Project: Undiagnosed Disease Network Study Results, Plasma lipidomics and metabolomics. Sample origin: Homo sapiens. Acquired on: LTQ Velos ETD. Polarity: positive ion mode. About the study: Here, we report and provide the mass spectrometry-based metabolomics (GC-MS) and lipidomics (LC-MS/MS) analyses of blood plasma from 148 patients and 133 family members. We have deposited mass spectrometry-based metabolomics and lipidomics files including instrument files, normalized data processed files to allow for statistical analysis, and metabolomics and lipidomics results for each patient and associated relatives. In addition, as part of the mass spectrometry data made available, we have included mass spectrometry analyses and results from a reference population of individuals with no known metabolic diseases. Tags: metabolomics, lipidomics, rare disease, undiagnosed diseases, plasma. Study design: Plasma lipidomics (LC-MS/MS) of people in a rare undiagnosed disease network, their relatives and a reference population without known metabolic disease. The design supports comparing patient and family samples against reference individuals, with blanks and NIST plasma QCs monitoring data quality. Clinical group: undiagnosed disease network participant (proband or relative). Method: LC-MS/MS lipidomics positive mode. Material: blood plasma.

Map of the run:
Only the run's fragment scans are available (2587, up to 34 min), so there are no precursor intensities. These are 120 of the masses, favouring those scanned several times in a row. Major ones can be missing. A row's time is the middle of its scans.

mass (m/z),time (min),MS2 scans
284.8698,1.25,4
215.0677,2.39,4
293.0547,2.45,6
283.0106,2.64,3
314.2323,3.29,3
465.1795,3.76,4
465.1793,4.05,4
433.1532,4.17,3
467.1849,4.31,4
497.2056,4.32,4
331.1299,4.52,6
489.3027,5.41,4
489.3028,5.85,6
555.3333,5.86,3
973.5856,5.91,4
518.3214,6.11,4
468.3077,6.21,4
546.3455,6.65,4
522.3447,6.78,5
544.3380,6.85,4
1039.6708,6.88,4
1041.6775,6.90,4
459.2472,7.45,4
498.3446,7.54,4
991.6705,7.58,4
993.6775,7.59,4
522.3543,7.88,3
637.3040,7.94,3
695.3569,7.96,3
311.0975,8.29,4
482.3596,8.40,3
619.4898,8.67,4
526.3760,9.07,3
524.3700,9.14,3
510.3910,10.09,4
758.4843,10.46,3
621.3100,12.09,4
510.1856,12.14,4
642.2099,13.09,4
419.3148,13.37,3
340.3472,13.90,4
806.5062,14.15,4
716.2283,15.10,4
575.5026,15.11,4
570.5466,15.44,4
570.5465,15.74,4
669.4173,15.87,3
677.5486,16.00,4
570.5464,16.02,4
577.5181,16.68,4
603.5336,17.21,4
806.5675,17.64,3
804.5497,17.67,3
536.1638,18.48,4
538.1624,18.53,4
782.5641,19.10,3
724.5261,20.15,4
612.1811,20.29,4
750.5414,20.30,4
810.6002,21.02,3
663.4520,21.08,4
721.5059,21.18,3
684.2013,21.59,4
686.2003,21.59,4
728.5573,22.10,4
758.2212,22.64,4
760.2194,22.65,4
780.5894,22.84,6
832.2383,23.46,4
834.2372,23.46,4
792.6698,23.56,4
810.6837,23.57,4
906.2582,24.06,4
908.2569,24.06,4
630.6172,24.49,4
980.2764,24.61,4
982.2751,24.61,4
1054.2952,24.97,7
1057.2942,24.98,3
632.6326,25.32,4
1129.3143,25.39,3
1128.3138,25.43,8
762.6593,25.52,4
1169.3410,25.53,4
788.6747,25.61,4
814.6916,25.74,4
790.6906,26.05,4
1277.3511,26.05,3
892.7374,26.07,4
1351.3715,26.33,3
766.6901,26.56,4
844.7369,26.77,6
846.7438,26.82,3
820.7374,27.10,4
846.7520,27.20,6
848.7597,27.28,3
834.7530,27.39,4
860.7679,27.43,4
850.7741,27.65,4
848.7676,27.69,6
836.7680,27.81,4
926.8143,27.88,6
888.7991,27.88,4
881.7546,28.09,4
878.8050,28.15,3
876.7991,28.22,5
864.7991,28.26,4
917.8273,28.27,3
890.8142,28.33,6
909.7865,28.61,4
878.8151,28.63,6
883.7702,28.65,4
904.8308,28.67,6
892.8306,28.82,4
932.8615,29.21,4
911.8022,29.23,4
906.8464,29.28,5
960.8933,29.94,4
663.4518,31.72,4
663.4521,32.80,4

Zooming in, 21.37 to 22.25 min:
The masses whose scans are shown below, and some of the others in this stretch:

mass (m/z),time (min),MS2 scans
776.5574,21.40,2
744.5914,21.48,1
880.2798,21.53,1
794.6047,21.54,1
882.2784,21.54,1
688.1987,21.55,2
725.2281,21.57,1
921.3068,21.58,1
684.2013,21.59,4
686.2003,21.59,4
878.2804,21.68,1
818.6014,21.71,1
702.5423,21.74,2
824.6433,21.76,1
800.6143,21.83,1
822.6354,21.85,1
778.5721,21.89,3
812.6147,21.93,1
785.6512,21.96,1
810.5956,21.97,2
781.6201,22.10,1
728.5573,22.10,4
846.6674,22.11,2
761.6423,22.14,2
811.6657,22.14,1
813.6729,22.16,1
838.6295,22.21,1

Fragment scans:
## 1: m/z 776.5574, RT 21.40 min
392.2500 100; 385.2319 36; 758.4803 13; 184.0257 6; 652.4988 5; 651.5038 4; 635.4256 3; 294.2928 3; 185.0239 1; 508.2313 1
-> The ion is C45H79NO7P+. Class: Glycerophospholipids. A better scan would help confirm this.

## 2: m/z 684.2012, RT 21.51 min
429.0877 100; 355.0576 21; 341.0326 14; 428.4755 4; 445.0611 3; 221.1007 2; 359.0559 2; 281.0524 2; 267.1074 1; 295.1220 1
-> Reads as siloxane background ion. A better scan would help confirm this.

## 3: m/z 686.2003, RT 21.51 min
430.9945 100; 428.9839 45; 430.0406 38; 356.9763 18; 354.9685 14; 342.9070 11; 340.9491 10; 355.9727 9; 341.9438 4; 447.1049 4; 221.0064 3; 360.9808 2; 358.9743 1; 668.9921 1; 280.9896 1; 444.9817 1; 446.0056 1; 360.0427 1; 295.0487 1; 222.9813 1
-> Reads as siloxane background ion. A better scan would help confirm this.

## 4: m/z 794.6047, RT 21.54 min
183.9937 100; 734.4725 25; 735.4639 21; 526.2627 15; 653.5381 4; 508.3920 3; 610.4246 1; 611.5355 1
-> Tentative composition C46H85NO7P+. Class: Glycerophospholipids.

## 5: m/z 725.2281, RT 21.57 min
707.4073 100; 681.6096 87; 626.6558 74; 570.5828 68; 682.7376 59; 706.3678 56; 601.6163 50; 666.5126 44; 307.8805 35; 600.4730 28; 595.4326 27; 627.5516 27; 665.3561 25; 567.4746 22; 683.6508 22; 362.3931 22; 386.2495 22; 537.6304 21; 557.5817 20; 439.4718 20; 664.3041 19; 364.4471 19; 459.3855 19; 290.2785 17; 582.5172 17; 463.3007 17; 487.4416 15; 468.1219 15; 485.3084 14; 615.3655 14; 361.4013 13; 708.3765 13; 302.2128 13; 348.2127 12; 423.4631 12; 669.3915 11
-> Tentative composition C33H41O18+. A better scan would help confirm this. Some main peaks are unassigned, so the spectrum may be mixed.

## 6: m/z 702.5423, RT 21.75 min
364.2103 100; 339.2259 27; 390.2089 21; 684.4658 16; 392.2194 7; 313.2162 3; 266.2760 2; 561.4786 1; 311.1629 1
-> Tentative composition C39H77NO7P+. A better scan would help confirm this.

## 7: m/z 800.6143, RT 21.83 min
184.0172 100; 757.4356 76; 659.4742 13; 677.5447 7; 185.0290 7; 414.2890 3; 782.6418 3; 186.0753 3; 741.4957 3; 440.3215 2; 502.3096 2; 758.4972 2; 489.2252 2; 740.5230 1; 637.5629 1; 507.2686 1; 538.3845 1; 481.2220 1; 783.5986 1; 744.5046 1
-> Tentative composition C45H87NO8P+.

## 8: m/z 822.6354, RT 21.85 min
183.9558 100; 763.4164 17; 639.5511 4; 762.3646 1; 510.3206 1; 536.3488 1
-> Tentative composition C48H89NO7P+. Class: Glycerophospholipids. A better scan would help confirm this.
Fragment ions: 639.5511 C46H71O+

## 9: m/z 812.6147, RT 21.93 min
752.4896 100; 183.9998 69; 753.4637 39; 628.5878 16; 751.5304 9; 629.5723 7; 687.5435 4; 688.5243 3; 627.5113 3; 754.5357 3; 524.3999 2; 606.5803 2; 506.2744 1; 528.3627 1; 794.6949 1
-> Tentative composition C46H87NO8P+. A better scan would help confirm this. Some main peaks are unassigned, so the spectrum may be mixed.

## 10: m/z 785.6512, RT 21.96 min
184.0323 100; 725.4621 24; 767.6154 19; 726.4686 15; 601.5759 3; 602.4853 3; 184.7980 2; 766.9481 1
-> Tentative composition C45H90N2O6P+.

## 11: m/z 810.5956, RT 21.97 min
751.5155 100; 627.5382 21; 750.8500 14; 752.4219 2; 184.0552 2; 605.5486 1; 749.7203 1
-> Tentative composition C44H86NNaO8P+.

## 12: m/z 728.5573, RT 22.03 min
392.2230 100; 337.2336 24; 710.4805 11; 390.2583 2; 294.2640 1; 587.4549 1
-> Tentative composition C41H79NO7P+. A better scan would help confirm this.

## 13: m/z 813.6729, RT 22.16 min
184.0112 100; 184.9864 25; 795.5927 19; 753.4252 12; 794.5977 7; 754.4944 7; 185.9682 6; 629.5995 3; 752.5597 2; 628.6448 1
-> Tentative composition C47H92N2O6P+. What was isolated is the M+2 isotope of that ion.

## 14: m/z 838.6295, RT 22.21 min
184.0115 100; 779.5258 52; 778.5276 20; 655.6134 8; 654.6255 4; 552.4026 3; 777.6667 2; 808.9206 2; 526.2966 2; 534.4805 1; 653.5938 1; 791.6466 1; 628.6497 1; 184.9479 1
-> Tentative composition C48H89NO8P+.

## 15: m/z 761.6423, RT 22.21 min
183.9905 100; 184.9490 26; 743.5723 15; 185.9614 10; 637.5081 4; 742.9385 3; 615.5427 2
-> Tentative composition C43H88N2O6P+. What was isolated is the M+2 isotope of that ion.

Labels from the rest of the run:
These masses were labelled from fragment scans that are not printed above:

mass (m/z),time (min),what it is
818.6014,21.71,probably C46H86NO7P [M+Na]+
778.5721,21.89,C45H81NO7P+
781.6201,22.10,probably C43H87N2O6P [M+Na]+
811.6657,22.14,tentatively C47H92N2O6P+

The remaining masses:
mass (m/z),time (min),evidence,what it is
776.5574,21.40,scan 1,probably C45H79NO7P+
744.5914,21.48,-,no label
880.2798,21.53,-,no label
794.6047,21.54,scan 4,tentatively C46H85NO7P+
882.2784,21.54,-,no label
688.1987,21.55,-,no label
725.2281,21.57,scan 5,tentatively C33H41O18+ (the spectrum may be mixed)
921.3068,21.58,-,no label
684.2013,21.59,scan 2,probably a siloxane background ion
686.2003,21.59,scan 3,probably a siloxane background ion
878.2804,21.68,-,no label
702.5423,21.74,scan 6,tentatively C39H77NO7P+
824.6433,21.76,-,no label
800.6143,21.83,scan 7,tentatively C45H87NO8P+
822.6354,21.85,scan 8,tentatively C48H89NO7P+
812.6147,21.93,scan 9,tentatively C46H87NO8P+ (the spectrum may be mixed)
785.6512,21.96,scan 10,tentatively C45H90N2O6P+
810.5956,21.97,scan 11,tentatively C44H86NNaO8P+
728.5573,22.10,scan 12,tentatively C41H79NO7P+
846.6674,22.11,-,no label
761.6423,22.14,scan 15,perhaps an isotope peak of C43H88N2O6P+
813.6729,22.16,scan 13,perhaps an isotope peak of C47H92N2O6P+
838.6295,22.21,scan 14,tentatively C48H89NO8P+